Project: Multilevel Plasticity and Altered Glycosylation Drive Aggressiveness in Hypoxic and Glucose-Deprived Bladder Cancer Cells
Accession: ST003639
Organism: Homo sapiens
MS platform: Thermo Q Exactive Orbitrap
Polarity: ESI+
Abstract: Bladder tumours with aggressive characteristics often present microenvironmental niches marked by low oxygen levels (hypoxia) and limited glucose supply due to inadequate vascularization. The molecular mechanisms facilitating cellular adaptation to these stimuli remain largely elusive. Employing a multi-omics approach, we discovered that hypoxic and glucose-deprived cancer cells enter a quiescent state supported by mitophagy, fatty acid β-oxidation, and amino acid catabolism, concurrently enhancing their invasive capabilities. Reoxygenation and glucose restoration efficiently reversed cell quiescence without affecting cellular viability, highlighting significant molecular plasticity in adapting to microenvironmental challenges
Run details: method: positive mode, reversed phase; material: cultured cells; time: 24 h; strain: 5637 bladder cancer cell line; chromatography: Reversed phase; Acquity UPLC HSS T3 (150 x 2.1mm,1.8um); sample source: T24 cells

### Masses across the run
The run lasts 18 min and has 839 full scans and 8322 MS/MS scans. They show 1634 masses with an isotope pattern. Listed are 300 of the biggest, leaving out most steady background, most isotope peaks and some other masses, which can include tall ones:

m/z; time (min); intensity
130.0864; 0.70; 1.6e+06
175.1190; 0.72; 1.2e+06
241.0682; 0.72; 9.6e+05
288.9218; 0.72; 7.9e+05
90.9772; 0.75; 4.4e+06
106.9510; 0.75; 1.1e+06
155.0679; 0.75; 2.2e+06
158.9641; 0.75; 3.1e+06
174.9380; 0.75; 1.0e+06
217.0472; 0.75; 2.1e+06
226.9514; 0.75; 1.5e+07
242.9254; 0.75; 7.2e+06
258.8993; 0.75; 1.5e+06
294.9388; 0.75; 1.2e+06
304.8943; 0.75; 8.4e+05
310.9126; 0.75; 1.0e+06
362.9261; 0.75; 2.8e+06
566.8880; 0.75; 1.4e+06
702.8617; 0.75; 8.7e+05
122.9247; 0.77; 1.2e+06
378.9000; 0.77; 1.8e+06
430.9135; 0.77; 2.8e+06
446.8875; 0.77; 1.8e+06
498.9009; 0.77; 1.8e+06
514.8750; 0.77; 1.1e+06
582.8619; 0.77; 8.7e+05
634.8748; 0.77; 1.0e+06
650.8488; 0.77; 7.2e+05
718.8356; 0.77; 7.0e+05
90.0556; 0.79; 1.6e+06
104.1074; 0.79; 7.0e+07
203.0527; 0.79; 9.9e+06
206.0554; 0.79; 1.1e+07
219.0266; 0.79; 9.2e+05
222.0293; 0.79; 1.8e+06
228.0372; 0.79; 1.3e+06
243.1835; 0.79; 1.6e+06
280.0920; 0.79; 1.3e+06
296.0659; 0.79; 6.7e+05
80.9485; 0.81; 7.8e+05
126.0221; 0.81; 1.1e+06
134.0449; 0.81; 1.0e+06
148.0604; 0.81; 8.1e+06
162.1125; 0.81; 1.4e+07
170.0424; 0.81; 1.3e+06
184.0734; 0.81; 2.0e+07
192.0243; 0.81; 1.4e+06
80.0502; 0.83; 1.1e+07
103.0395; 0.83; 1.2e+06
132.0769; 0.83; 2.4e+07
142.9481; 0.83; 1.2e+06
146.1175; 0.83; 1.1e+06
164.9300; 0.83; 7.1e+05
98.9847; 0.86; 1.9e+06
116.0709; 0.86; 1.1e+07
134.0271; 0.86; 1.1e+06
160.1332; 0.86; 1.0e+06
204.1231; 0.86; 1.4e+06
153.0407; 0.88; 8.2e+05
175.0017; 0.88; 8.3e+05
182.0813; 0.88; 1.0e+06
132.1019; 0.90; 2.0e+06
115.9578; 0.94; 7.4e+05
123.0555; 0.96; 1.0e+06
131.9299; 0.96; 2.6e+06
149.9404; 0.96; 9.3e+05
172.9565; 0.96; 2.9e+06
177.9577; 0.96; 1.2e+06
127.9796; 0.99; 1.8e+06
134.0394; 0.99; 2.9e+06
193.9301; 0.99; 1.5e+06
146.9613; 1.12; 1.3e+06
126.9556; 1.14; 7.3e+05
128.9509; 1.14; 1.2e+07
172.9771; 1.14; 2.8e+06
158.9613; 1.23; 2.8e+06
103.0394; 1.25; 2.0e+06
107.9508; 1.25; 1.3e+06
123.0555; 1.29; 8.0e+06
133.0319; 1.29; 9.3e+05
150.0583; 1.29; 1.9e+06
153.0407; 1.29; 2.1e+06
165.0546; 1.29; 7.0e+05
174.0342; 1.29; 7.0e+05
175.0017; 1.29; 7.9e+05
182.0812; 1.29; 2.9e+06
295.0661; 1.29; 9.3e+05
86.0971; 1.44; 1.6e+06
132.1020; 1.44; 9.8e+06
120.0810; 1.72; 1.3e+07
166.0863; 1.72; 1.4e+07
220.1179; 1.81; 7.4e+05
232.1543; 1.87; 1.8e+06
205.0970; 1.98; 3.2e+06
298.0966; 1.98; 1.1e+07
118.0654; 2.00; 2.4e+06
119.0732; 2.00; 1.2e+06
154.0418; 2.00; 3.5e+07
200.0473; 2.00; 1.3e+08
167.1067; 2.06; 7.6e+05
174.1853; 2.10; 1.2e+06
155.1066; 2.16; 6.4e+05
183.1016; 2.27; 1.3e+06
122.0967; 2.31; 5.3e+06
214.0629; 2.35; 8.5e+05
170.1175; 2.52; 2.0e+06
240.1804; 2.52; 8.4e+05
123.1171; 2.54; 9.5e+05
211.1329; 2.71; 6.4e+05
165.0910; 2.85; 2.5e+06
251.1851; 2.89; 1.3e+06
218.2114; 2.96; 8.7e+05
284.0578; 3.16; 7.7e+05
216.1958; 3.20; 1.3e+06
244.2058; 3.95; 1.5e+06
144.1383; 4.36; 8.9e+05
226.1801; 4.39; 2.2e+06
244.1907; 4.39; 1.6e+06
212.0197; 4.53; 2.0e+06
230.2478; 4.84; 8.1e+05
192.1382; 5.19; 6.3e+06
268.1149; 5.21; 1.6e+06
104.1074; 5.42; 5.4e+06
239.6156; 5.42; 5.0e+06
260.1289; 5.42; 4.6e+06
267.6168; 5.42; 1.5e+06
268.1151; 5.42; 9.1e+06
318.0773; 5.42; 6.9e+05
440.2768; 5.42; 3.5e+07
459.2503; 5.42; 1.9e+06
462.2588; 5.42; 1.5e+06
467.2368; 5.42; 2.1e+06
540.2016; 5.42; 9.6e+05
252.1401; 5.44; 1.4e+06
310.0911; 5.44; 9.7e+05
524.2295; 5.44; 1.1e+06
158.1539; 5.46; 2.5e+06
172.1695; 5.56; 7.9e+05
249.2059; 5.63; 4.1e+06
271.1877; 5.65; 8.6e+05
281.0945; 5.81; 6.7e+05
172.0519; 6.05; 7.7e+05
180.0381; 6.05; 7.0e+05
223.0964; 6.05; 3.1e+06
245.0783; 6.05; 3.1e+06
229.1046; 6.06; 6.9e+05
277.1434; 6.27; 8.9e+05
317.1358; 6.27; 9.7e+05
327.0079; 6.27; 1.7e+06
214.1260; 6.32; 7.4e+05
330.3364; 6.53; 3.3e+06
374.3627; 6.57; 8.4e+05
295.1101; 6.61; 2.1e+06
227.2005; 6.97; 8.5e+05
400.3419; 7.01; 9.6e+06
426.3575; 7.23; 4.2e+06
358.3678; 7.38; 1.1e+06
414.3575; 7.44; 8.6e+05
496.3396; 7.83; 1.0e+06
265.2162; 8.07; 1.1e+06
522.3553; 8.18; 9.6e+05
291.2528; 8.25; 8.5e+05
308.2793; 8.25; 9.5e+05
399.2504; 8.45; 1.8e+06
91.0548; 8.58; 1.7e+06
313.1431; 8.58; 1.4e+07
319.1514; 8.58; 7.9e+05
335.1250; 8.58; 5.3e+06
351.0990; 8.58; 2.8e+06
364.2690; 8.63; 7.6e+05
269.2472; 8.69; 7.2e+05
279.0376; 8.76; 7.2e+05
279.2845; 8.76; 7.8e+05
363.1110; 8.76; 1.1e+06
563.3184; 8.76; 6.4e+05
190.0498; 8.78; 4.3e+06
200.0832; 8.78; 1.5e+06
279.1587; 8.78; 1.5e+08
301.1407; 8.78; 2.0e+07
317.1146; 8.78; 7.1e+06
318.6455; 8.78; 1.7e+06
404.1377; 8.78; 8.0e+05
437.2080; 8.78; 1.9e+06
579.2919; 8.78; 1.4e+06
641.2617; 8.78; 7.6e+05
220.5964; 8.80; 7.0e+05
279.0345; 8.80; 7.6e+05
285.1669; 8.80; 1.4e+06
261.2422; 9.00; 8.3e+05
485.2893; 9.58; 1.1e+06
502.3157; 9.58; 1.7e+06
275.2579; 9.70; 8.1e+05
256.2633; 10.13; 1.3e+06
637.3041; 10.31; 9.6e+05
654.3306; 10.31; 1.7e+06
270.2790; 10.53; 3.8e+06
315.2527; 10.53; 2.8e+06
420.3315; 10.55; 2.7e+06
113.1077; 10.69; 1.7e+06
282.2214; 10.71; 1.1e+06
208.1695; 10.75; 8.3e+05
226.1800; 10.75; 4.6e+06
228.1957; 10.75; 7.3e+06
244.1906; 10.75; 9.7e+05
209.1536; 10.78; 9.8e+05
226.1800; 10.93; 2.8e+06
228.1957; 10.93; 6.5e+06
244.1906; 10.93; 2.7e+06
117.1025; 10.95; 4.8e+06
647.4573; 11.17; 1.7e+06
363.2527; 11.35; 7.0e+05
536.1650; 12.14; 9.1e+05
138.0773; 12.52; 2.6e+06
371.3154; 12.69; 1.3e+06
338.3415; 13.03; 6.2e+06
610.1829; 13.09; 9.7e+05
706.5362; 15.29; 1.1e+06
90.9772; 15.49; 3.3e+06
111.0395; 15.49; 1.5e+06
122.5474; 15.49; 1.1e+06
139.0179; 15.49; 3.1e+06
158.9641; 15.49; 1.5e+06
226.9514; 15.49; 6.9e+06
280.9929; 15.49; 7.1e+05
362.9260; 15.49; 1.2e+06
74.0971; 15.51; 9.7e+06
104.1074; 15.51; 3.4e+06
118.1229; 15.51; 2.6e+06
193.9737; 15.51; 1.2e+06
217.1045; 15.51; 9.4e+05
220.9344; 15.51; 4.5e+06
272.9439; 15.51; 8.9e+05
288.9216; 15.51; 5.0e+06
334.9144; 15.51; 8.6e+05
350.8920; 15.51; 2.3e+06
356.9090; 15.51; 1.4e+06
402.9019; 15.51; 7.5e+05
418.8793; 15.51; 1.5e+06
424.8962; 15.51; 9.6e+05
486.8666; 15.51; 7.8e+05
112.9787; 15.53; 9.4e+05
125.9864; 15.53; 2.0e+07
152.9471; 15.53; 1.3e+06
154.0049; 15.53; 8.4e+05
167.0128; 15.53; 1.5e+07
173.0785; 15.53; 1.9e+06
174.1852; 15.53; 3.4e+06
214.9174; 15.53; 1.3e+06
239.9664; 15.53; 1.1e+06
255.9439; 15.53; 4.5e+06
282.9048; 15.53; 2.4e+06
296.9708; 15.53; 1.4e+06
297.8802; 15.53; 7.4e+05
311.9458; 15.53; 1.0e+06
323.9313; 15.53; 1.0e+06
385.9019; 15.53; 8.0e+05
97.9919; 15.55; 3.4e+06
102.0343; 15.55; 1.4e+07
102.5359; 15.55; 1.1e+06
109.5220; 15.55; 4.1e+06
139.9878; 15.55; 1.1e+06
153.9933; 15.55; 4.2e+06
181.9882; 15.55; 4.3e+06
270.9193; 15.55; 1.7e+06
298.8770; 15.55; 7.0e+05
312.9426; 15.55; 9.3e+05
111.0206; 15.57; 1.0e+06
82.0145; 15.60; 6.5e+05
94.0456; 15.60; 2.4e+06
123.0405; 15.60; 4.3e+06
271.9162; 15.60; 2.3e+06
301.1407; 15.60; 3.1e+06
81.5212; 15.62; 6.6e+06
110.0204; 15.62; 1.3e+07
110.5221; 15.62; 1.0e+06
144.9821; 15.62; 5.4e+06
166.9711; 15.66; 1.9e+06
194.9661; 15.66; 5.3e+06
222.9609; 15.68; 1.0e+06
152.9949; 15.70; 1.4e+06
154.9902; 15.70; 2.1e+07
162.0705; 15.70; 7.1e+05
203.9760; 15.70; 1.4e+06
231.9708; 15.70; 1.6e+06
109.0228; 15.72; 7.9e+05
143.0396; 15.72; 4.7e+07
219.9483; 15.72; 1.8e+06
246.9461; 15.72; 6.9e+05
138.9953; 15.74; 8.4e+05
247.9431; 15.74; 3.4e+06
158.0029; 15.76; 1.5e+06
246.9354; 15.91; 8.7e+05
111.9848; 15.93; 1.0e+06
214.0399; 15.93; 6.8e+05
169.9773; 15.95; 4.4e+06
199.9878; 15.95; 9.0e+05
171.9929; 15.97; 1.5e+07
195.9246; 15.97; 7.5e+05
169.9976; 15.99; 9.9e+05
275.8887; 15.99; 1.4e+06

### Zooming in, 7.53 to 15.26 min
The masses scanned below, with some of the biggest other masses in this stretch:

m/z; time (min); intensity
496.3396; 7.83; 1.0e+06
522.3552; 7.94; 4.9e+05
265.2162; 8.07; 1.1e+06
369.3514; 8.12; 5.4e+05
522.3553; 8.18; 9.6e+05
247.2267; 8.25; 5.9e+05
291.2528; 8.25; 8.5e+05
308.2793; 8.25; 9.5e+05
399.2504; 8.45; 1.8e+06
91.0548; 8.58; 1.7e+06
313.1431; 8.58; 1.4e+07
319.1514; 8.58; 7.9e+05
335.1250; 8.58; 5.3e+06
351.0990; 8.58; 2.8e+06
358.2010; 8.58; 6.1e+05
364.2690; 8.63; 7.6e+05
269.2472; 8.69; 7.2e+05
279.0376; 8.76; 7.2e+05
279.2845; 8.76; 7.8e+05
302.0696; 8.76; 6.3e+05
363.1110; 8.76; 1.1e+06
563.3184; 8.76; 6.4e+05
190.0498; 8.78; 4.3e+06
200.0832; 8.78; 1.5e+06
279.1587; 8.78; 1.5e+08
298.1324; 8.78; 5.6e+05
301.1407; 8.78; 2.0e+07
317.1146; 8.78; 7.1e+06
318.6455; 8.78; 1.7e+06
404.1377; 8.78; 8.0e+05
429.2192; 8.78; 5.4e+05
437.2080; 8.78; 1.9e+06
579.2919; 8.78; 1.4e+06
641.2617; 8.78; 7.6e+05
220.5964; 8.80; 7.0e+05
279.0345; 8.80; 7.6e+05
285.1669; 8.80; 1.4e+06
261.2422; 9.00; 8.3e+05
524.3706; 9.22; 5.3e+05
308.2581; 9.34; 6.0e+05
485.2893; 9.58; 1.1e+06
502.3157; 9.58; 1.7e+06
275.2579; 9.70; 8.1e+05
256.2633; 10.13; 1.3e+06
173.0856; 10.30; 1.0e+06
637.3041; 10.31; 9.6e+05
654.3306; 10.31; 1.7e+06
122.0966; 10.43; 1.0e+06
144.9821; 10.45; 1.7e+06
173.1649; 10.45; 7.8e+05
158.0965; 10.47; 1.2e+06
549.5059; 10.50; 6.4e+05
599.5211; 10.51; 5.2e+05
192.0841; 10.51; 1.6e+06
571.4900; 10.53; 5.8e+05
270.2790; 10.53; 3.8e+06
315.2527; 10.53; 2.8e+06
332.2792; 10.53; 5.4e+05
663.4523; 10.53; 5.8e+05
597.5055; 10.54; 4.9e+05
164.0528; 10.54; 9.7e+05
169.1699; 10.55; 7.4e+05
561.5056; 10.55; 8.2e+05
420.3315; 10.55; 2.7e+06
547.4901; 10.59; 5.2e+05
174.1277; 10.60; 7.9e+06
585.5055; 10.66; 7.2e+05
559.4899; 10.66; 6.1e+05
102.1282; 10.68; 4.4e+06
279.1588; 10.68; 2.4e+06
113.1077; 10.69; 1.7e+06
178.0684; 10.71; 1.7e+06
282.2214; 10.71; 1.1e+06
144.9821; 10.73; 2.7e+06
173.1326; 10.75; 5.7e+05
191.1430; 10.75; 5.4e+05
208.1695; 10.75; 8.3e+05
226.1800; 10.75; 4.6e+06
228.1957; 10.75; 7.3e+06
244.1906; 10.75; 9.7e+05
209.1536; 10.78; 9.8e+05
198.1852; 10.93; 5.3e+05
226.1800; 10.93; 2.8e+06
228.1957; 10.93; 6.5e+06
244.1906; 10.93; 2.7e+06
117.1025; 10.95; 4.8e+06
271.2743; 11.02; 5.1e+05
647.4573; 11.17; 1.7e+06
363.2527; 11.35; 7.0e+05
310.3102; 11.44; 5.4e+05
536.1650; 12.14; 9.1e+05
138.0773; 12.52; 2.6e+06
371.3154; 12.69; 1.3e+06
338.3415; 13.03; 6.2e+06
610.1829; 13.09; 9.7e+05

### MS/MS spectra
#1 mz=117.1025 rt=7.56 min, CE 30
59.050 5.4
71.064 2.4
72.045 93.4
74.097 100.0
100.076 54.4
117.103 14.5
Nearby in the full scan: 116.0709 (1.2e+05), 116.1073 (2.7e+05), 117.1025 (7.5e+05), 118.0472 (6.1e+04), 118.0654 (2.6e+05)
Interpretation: Likely 1,1-diethylurea, CCN(CC)C(N)=O (C5H12N2O, [M+H]+). Likely class: Organic carbonic acids and derivatives.
Candidates for C5H12N2O [M+H]+, with the chance of each:
  1,1-diethylurea, CCN(CC)C(N)=O, p=75%
  other, p=25%
Peak assignments:
  117.103: precursor
  100.076: C5H10NO+
  74.097: C4H12N+
  72.045: C3H6NO+
  59.050: C3H7O+

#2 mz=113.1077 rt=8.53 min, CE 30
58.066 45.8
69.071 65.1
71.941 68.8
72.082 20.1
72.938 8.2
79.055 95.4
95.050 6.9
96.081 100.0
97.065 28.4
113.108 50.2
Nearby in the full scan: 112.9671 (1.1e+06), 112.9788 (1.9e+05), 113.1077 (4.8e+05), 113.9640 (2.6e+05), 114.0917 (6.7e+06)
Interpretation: Ion formula probably C6H13N2+. This spectrum alone may not be enough to confirm it. The spectrum may be mixed.
Peak assignments:
  113.108: precursor
  96.081: C6H10N+
  72.082: C4H10N+
  69.071: C5H9+
  58.066: C3H8N+

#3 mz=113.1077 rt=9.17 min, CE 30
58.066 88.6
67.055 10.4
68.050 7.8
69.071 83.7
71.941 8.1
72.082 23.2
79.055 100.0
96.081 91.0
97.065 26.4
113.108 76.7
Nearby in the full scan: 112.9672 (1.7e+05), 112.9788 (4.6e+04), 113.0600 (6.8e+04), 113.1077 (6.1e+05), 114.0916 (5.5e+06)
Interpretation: Likely formula C6H12N2 ([M+H]+, ion C6H13N2+).
Peak assignments:
  113.108: precursor
  96.081: C6H10N+
  72.082: C4H10N+
  69.071: C5H9+
  68.050: C4H6N+
  67.055: C5H7+
  58.066: C3H8N+

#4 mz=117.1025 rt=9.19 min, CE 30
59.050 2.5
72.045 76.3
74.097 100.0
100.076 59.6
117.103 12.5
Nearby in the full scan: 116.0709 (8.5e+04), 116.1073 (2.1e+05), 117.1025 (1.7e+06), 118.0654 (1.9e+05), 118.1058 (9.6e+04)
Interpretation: Likely 1,1-diethylurea, CCN(CC)C(N)=O (C5H12N2O, [M+H]+). Likely class: Organic carbonic acids and derivatives.
Candidates for C5H12N2O [M+H]+, with the chance of each:
  1,1-diethylurea, CCN(CC)C(N)=O, p=75%
  other, p=25%
Peak assignments:
  117.103: precursor
  100.076: C5H10NO+
  74.097: C4H12N+
  72.045: C3H6NO+

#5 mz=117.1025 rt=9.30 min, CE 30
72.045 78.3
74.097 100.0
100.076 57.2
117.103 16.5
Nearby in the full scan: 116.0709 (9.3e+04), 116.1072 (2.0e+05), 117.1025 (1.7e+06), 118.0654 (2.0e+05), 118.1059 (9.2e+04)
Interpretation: Likely 1,1-diethylurea, CCN(CC)C(N)=O (C5H12N2O, [M+H]+).
Candidates for C5H12N2O [M+H]+, with the chance of each:
  1,1-diethylurea, CCN(CC)C(N)=O, p=75%
  other, p=25%
Peak assignments:
  117.103: precursor
  100.076: C5H10NO+
  74.097: C4H12N+
  72.045: C3H6NO+

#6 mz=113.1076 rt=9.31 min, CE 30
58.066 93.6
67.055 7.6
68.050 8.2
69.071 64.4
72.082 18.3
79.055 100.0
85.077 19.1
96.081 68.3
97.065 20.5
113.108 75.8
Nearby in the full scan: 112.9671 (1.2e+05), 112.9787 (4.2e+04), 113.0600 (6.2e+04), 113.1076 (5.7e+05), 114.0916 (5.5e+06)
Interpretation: Likely formula C6H12N2 ([M+H]+, ion C6H13N2+).
Peak assignments:
  113.108: precursor
  96.081: C6H10N+
  85.077: C4H9N2+
  72.082: C4H10N+
  69.071: C5H9+
  68.050: C4H6N+
  67.055: C5H7+
  58.066: C3H8N+

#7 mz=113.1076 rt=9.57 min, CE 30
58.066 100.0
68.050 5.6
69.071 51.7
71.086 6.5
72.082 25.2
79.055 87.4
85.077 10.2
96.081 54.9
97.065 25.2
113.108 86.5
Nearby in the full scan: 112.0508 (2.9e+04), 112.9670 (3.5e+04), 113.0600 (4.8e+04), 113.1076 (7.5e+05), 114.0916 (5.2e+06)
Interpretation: Likely formula C6H12N2 ([M+H]+, ion C6H13N2+).
Peak assignments:
  113.108: precursor
  96.081: C6H10N+
  85.077: C4H9N2+
  72.082: C4H10N+
  71.086: C5H11+
  69.071: C5H9+
  68.050: C4H6N+
  58.066: C3H8N+

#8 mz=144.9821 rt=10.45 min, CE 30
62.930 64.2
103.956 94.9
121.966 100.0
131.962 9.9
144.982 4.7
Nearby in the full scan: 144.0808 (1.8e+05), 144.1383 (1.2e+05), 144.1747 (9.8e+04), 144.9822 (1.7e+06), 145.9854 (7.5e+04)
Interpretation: Reads as inorganic or metal-containing ion.

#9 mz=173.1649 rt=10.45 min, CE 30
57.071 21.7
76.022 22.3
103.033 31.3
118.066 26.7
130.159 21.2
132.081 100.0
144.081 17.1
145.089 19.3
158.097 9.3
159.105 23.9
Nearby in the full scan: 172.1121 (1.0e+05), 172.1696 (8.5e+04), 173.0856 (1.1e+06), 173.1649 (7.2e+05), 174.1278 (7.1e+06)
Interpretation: Ion formula probably C9H21N2O+. This spectrum alone may not be enough to confirm it. Much of the strong signal is not assigned to this ion. The spectrum may be mixed.

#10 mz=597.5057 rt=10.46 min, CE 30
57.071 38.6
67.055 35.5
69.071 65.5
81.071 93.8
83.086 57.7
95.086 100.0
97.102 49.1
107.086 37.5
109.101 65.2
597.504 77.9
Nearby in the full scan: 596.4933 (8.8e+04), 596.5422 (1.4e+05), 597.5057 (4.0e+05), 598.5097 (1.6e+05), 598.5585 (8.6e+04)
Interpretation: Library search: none. Formula: undetermined. Low-mass fragments fit 109.101 C8H13+, 107.086 C8H11+, 97.102 C7H13+, 95.086 C7H11+, 83.086 C6H11+, 81.071 C6H9+, 69.071 C5H9+, 67.055 C5H7+, 57.071 C4H9+.

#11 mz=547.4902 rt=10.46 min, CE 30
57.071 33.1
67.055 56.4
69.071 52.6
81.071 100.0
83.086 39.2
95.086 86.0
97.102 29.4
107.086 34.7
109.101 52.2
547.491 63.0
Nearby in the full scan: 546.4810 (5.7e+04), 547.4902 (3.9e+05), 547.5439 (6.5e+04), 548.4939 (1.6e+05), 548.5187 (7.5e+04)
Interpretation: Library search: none. Tentative formulas, best first: C36H67OS+, score 0.42. Low-mass fragments fit 109.101 C8H13+, 107.086 C8H11+, 97.102 C7H13+, 95.086 C7H11+, 83.086 C6H11+, 81.071 C6H9+, 69.071 C5H9+, 67.055 C5H7+, 57.071 C4H9+.

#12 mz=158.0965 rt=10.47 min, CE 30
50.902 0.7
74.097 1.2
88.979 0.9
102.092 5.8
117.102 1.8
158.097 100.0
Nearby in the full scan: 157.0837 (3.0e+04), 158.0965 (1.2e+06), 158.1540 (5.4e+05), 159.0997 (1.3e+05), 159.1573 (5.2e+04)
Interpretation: Ion formula probably C11H12N+. This scan alone may not settle the call.

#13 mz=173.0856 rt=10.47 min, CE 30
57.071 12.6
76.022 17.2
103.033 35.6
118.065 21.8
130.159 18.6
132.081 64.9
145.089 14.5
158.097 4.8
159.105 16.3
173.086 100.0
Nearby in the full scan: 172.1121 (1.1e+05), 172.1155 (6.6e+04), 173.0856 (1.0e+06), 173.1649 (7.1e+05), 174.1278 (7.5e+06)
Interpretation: Ion formula probably C6H13N4S+.

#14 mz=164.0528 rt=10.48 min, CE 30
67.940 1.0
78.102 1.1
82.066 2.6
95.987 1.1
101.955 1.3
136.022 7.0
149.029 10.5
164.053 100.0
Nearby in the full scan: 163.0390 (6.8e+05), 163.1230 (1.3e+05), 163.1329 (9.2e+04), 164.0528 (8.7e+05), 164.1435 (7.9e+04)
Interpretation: Likely formula C9H9NS ([M+H]+, ion C9H10NS+). This scan alone may not settle the call.
Candidates for C9H9NS [M+H]+, with the chance of each:
  2-ethyl-1,3-benzothiazole, CCc1nc2ccccc2s1, p=38%
  other, p=62%
Peak assignments:
  164.053: precursor
  149.029: C8H7NS+•
  136.022: C7H6NS+
  82.066: C5H8N+

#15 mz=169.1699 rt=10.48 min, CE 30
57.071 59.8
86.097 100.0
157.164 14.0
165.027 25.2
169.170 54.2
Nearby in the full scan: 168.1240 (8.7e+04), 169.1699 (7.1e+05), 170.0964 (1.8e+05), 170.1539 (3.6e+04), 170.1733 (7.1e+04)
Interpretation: Likely formula C10H20N2 ([M+H]+, ion C10H21N2+).
Candidates for C10H20N2 [M+H]+, with the chance of each:
  4-Piperidinopiperidine, C1CCN(C2CCNCC2)CC1, p=26%
  other, p=74%
Peak assignments:
  169.170: precursor
  86.097: C5H12N+
  57.071: C4H9+

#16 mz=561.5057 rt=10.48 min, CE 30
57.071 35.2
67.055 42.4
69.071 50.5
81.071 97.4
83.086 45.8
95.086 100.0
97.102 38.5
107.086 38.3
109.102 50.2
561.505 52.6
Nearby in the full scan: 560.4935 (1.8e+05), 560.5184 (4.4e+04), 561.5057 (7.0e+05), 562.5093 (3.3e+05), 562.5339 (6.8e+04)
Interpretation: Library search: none. Tentative formulas, best first: C37H69OS+, score 0.83. If C37H69OS+: assigned product ions: 109.102 C8H13+, 107.086 C8H11+, 97.102 C7H13+, 95.086 C7H11+, 83.086 C6H11+, 81.071 C6H9+, 69.071 C5H9+, 67.055 C5H7+, 57.071 C4H9+.

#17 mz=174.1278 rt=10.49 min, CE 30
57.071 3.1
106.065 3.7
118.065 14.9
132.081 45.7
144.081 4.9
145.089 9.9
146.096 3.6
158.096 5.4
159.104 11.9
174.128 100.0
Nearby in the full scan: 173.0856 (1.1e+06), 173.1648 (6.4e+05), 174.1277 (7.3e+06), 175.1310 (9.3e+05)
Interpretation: Likely 2,2,4-Trimethyl-1,2-dihydroquinoline, CC1=CC(C)(C)Nc2ccccc21 (C12H15N, [M+H]+). Likely class: Quinolines and derivatives.
Candidates for C12H15N [M+H]+, with the chance of each:
  2,2,4-Trimethyl-1,2-dihydroquinoline, CC1=CC(C)(C)Nc2ccccc21, p=88%
  other, p=12%
Peak assignments:
  174.128: precursor
  159.104: C11H13N+•
  158.096: C11H12N+
  145.089: C10H11N+•
  144.081: C10H10N+
  132.081: C9H10N+
  118.065: C8H8N+
  106.065: C7H8N+
  57.071: C4H9+

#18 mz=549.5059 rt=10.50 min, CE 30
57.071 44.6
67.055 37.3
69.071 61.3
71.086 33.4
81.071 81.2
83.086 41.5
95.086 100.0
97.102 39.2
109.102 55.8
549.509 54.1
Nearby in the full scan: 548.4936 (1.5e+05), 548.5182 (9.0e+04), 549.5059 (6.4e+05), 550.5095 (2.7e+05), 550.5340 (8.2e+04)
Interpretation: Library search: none. Tentative formulas, best first: C36H69OS+, score 0.42. Low-mass fragments fit 109.102 C8H13+, 97.102 C7H13+, 95.086 C7H11+, 83.086 C6H11+, 81.071 C6H9+, 71.086 C5H11+, 69.071 C5H9+, 67.055 C5H7+, 57.071 C4H9+.

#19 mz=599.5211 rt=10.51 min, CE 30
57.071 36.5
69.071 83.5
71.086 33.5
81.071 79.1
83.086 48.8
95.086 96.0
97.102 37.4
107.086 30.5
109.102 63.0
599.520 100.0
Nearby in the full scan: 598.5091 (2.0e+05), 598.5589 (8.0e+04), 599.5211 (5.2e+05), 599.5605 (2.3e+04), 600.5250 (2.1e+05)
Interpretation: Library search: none. Tentative formulas, best first: C43H67O+, score 0.09. Low-mass fragments fit 109.102 C8H13+, 107.086 C8H11+, 97.102 C7H13+, 95.086 C7H11+, 83.086 C6H11+, 81.071 C6H9+, 71.086 C5H11+, 69.071 C5H9+, 57.071 C4H9+.

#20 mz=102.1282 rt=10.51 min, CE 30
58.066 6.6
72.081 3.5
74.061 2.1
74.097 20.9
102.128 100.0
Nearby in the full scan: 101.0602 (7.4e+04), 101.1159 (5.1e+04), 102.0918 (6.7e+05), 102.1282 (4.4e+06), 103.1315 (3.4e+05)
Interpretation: Likely Triethylamine, CCN(CC)CC (C6H15N, [M+H]+). Likely class: Organonitrogen compounds.
Candidates for C6H15N [M+H]+, with the chance of each:
  Triethylamine, CCN(CC)CC, p=77%
  other, p=23%
Peak assignments:
  102.128: precursor
  74.097: C4H12N+
  72.081: C4H10N+
  58.066: C3H8N+

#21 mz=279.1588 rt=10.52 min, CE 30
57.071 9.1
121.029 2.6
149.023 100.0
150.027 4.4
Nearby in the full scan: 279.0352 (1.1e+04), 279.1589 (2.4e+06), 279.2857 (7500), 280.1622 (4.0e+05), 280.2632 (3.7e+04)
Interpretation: Tentatively Dibutyl phthalate, CCCCOC(=O)c1ccccc1C(=O)OCCCC or a related isomer (C16H22O4, [M+H]+).
Peak assignments:
  149.023: C8H5O3+
  57.071: C4H9+

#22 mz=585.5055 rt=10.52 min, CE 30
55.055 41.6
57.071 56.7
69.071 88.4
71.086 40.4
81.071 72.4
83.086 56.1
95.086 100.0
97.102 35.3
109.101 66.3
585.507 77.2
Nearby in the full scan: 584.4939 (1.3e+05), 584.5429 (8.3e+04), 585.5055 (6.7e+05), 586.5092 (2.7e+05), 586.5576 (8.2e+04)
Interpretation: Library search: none. Formula: undetermined. Low-mass fragments fit 109.101 C8H13+, 97.102 C7H13+, 95.086 C7H11+, 83.086 C6H11+, 81.071 C6H9+, 71.086 C5H11+, 69.071 C5H9+, 57.071 C4H9+, 55.055 C4H7+.

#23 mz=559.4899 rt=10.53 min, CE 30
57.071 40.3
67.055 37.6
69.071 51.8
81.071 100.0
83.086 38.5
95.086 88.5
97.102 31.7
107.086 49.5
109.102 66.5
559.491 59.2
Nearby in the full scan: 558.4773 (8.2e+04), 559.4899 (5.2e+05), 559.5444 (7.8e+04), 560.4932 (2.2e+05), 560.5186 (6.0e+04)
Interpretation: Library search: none. Formula: undetermined. Low-mass fragments fit 109.102 C8H13+, 107.086 C8H11+, 97.102 C7H13+, 95.086 C7H11+, 83.086 C6H11+, 81.071 C6H9+, 69.071 C5H9+, 67.055 C5H7+, 57.071 C4H9+.

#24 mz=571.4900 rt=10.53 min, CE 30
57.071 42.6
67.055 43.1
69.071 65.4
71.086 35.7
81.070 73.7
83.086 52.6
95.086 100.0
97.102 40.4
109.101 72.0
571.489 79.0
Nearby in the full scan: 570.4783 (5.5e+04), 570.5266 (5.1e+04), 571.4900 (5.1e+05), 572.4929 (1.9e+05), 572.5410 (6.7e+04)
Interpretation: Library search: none. Formula: undetermined. Low-mass fragments fit 109.101 C8H13+, 97.102 C7H13+, 95.086 C7H11+, 83.086 C6H11+, 81.070 C6H9+, 71.086 C5H11+, 69.071 C5H9+, 67.055 C5H7+, 57.071 C4H9+.

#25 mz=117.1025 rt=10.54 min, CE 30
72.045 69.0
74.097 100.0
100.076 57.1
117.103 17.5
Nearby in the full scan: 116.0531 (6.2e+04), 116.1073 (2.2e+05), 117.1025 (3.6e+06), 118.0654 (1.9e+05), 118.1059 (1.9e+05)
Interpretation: Likely 1,1-diethylurea, CCN(CC)C(N)=O (C5H12N2O, [M+H]+). Likely class: Organic carbonic acids and derivatives.
Candidates for C5H12N2O [M+H]+, with the chance of each:
  1,1-diethylurea, CCN(CC)C(N)=O, p=75%
  other, p=25%
Peak assignments:
  117.103: precursor
  100.076: C5H10NO+
  74.097: C4H12N+
  72.045: C3H6NO+

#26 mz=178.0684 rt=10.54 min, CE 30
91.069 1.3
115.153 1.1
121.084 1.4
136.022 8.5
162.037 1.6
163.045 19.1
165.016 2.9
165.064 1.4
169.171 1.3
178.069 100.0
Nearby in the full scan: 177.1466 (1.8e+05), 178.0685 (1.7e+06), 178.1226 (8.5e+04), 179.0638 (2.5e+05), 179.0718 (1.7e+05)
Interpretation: Ion formula C10H12NS+; adduct and structure open. This scan alone may not settle the call.
Peak assignments:
  178.069: precursor
  163.045: C9H9NS+•
  162.037: C9H8NS+
  136.022: C7H6NS+

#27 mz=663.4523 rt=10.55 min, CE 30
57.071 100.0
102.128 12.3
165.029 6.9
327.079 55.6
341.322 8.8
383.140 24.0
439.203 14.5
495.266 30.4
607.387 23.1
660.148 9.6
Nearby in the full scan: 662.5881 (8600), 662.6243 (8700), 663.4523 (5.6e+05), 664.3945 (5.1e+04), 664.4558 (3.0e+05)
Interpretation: Ion formula probably C42H64O4P+.
Peak assignments:
  495.266: C30H40O4P+
  341.322: C25H41+
  327.079: C18H16O4P+
  57.071: C4H9+

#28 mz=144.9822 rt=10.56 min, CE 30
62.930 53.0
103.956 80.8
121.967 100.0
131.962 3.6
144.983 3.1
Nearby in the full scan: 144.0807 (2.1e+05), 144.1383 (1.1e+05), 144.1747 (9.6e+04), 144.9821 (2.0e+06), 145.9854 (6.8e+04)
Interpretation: Reads as inorganic or metal-containing ion.

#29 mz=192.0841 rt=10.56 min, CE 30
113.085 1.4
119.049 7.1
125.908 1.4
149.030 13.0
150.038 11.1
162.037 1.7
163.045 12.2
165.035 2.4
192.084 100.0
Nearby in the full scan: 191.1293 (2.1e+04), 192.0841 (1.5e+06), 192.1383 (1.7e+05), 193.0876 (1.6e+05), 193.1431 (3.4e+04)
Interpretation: Ion formula probably C11H14NS+. This spectrum alone may not be enough to confirm it.
Peak assignments:
  192.084: precursor
  163.045: C9H9NS+•
  162.037: C9H8NS+
  150.038: C8H8NS+
  149.030: C8H7NS+•

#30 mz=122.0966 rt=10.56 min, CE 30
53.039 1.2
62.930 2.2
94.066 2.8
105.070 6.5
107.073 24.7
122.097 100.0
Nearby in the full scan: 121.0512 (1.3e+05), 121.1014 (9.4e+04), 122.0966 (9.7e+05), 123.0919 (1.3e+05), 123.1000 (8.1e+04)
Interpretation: Likely formula C8H11N ([M+H]+, ion C8H12N+).
Candidates for C8H11N [M+H]+, with the chance of each:
  Phenethylamine, NCCc1ccccc1, p=27%
  3,5-Xylidine, Cc1cc(C)cc(N)c1, p=7%
  2,5-Xylidine, Cc1ccc(C)c(N)c1, p=5%
  other, p=61%
Peak assignments:
  122.097: precursor
  107.073: C7H9N+•
  105.070: C8H9+
  94.066: C6H8N+
  53.039: C4H5+

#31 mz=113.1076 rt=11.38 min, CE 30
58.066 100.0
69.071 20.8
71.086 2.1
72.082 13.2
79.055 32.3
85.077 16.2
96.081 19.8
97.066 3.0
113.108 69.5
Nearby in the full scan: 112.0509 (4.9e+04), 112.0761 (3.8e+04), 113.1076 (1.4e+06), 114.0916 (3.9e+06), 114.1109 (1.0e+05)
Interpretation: Likely formula C6H12N2 ([M+H]+, ion C6H13N2+).
Peak assignments:
  113.108: precursor
  96.081: C6H10N+
  85.077: C4H9N2+
  72.082: C4H10N+
  69.071: C5H9+
  58.066: C3H8N+

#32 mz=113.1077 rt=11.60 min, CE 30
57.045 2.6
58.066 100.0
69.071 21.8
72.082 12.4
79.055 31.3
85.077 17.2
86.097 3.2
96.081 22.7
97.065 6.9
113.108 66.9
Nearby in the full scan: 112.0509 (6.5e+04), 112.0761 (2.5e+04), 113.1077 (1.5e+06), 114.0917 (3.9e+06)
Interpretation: Likely formula C6H12N2 ([M+H]+, ion C6H13N2+).
Peak assignments:
  113.108: precursor
  96.081: C6H10N+
  85.077: C4H9N2+
  72.082: C4H10N+
  69.071: C5H9+
  58.066: C3H8N+

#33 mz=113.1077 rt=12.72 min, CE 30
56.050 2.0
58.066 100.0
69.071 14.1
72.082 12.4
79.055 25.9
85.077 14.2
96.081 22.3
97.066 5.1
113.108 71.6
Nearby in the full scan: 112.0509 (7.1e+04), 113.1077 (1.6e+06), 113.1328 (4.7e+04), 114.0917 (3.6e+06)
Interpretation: Likely formula C6H12N2 ([M+H]+, ion C6H13N2+).
Peak assignments:
  113.108: precursor
  96.081: C6H10N+
  85.077: C4H9N2+
  72.082: C4H10N+
  69.071: C5H9+
  58.066: C3H8N+

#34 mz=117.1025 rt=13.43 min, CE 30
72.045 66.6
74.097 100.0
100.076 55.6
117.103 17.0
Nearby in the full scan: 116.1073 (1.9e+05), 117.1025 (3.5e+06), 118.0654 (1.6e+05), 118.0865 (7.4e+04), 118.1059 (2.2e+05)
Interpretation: Likely 1,1-diethylurea, CCN(CC)C(N)=O (C5H12N2O, [M+H]+).
Candidates for C5H12N2O [M+H]+, with the chance of each:
  1,1-diethylurea, CCN(CC)C(N)=O, p=75%
  other, p=25%
Peak assignments:
  117.103: precursor
  100.076: C5H10NO+
  74.097: C4H12N+
  72.045: C3H6NO+

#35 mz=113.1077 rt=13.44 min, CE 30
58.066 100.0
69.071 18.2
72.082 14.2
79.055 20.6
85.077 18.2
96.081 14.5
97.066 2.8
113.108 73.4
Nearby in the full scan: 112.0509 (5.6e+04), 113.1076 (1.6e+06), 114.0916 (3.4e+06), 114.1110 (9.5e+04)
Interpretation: Likely formula C6H12N2 ([M+H]+, ion C6H13N2+).
Peak assignments:
  113.108: precursor
  96.081: C6H10N+
  85.077: C4H9N2+
  72.082: C4H10N+
  69.071: C5H9+
  58.066: C3H8N+

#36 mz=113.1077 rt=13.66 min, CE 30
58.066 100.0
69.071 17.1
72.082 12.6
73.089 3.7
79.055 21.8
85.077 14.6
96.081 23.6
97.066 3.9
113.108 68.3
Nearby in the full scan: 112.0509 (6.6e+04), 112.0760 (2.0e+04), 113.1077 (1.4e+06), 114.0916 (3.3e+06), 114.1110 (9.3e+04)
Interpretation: Likely formula C6H12N2 ([M+H]+, ion C6H13N2+).
Peak assignments:
  113.108: precursor
  96.081: C6H10N+
  85.077: C4H9N2+
  72.082: C4H10N+
  69.071: C5H9+
  58.066: C3H8N+

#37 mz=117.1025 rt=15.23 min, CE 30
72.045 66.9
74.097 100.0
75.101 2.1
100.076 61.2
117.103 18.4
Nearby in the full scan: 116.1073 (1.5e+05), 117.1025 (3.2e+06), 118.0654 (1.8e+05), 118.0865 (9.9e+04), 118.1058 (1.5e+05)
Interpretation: Likely 1,1-diethylurea, CCN(CC)C(N)=O (C5H12N2O, [M+H]+).
Candidates for C5H12N2O [M+H]+, with the chance of each:
  1,1-diethylurea, CCN(CC)C(N)=O, p=75%
  other, p=25%
Peak assignments:
  117.103: precursor
  100.076: C5H10NO+
  74.097: C4H12N+
  72.045: C3H6NO+

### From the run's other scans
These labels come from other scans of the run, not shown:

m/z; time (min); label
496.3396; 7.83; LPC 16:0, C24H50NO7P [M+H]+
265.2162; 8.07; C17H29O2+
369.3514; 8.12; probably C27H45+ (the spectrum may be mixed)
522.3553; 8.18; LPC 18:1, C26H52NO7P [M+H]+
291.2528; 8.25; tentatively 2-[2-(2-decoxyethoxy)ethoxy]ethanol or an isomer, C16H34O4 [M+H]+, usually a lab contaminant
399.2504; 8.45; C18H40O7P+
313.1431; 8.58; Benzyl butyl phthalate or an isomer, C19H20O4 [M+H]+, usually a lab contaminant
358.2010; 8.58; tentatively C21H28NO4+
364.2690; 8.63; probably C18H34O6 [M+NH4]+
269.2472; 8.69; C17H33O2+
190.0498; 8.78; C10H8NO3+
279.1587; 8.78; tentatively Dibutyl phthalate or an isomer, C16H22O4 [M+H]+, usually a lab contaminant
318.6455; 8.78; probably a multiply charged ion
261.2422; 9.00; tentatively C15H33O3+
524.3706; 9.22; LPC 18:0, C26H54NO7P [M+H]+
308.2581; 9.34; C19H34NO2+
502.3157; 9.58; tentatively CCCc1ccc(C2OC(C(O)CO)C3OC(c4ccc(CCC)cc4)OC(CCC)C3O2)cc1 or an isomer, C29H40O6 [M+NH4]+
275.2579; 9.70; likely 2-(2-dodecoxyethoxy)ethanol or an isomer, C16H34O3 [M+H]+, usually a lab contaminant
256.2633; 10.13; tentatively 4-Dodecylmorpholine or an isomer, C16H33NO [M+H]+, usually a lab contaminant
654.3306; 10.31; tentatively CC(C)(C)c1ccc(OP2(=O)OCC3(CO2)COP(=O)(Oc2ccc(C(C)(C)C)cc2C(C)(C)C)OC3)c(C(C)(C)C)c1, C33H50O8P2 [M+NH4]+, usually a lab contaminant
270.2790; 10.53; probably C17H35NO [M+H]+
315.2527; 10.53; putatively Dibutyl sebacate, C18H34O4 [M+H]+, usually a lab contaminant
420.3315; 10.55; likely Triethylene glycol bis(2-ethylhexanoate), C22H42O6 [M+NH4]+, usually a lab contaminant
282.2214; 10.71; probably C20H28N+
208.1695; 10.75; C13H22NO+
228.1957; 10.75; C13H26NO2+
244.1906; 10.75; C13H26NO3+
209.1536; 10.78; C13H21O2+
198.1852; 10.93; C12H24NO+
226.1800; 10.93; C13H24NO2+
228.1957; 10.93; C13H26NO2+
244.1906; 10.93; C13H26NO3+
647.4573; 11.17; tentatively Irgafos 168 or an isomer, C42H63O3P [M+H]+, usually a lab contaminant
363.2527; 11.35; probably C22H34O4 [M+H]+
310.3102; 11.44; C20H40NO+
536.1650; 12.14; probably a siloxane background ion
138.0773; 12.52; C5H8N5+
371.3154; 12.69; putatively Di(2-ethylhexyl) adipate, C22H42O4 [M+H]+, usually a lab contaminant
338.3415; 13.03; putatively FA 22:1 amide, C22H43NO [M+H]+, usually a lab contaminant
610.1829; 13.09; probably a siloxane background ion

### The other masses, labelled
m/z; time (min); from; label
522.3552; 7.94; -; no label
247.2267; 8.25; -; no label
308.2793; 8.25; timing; probably [M+NH4]+ of the molecule that gives 291.2528 (tentatively 2-[2-(2-decoxyethoxy)ethoxy]ethanol or an isomer), usually a lab contaminant
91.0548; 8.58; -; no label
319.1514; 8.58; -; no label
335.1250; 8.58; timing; probably [M+Na]+ of the molecule that gives 313.1431 (Benzyl butyl phthalate or an isomer), usually a lab contaminant
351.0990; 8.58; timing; probably [M+K]+ of the molecule that gives 313.1431 (Benzyl butyl phthalate or an isomer), usually a lab contaminant
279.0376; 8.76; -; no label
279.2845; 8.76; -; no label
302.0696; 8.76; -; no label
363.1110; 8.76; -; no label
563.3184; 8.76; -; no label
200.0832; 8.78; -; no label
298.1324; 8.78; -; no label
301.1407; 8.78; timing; probably [M+Na]+ of the molecule that gives 279.1587 (tentatively Dibutyl phthalate or an isomer), usually a lab contaminant
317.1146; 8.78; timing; probably [M+K]+ of the molecule that gives 279.1587 (tentatively Dibutyl phthalate or an isomer), usually a lab contaminant
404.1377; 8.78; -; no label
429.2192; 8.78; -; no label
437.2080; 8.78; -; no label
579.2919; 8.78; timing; probably [2M+Na]+ of the molecule that gives 279.1587 (tentatively Dibutyl phthalate or an isomer), usually a lab contaminant
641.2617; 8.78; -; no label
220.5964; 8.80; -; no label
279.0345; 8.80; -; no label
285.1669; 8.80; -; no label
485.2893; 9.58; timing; probably [M+H]+ of the molecule that gives 502.3157 (C29H40O6)
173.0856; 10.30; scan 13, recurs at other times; tentatively C6H13N4S+ (perhaps background, or a peak's tail)
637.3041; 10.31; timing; probably [M+H]+ of the molecule that gives 654.3306 (C33H50O8P2), usually a lab contaminant
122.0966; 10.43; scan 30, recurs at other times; probably C8H11N [M+H]+ (perhaps background, or a peak's tail)
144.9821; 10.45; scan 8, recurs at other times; probably an inorganic or metal-containing ion (perhaps background, or a peak's tail)
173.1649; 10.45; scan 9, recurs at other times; tentatively C9H21N2O+ (the spectrum may be mixed) (perhaps background, or a peak's tail)
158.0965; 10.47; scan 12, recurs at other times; tentatively C11H12N+ (perhaps background, or a peak's tail)
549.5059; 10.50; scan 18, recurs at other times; no label (perhaps background, or a peak's tail)
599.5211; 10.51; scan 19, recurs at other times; no label (perhaps background, or a peak's tail)
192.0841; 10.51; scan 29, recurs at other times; tentatively C11H14NS+ (perhaps background, or a peak's tail)
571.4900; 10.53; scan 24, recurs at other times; no label (perhaps background, or a peak's tail)
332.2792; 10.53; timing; probably [M+NH4]+ of the molecule that gives 315.2527 (putatively Dibutyl sebacate), usually a lab contaminant
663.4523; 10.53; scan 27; tentatively C42H64O4P+
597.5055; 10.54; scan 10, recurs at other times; no label (perhaps background, or a peak's tail)
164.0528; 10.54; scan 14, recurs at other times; probably C9H9NS [M+H]+ (perhaps background, or a peak's tail)
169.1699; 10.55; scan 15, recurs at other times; probably C10H20N2 [M+H]+ (perhaps background, or a peak's tail)
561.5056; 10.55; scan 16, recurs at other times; no label (perhaps background, or a peak's tail)
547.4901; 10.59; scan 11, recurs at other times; no label (perhaps background, or a peak's tail)
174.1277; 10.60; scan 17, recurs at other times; likely 2,2,4-Trimethyl-1,2-dihydroquinoline, C12H15N [M+H]+, usually a lab contaminant (perhaps background, or a peak's tail)
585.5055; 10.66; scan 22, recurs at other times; no label (perhaps background, or a peak's tail)
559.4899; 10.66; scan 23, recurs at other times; no label (perhaps background, or a peak's tail)
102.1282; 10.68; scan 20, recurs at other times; likely Triethylamine, C6H15N [M+H]+, usually a lab contaminant (perhaps background, or a peak's tail)
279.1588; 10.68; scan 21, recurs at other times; tentatively Dibutyl phthalate or an isomer, C16H22O4 [M+H]+, usually a lab contaminant (perhaps background, or a peak's tail)
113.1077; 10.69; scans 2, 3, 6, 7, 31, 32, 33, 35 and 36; probably C6H12N2 [M+H]+
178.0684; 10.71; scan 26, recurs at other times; probably C10H12NS+ (perhaps background, or a peak's tail)
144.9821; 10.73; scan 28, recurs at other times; probably an inorganic or metal-containing ion (perhaps background, or a peak's tail)
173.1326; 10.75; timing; probably [M+H-2H2O]+ of the molecule that gives 209.1536 (C13H20O2)
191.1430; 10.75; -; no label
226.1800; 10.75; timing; probably [M+NH4]+ of the molecule that gives 209.1536 (C13H20O2)
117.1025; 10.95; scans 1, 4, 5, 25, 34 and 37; likely 1,1-diethylurea, C5H12N2O [M+H]+, usually a lab contaminant
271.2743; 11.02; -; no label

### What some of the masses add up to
- At 8.25 min, 2 masses probably come from one molecule, tentatively 2-[2-(2-decoxyethoxy)ethoxy]ethanol or an isomer (C16H34O4), usually a lab contaminant: 291.2528 [M+H]+ and 308.2793 [M+NH4]+.
- At 8.58 min, 3 masses probably come from one molecule, Benzyl butyl phthalate or an isomer (C19H20O4), usually a lab contaminant: 313.1431 [M+H]+, 335.1250 [M+Na]+ and 351.0990 [M+K]+.
- At 8.78 min, 4 masses probably come from one molecule, tentatively Dibutyl phthalate or an isomer (C16H22O4), usually a lab contaminant: 279.1587 [M+H]+, 301.1407 [M+Na]+, 317.1146 [M+K]+ and 579.2919 [2M+Na]+.
- At 9.58 min, 2 masses probably come from one molecule, tentatively CCCc1ccc(C2OC(C(O)CO)C3OC(c4ccc(CCC)cc4)OC(CCC)C3O2)cc1 or an isomer (C29H40O6): 502.3157 [M+NH4]+ and 485.2893 [M+H]+.
- At 10.31 min, 2 masses probably come from one molecule, tentatively CC(C)(C)c1ccc(OP2(=O)OCC3(CO2)COP(=O)(Oc2ccc(C(C)(C)C)cc2C(C)(C)C)OC3)c(C(C)(C)C)c1 (C33H50O8P2), usually a lab contaminant: 654.3306 [M+NH4]+ and 637.3041 [M+H]+.
- At 10.53 min, 2 masses probably come from one molecule, putatively Dibutyl sebacate (C18H34O4), usually a lab contaminant: 315.2527 [M+H]+ and 332.2792 [M+NH4]+.
- At 10.78 min, 3 masses probably come from one molecule, C13H20O2: 209.1536 [M+H]+, 226.1800 [M+NH4]+ and 173.1326 [M+H-2H2O]+.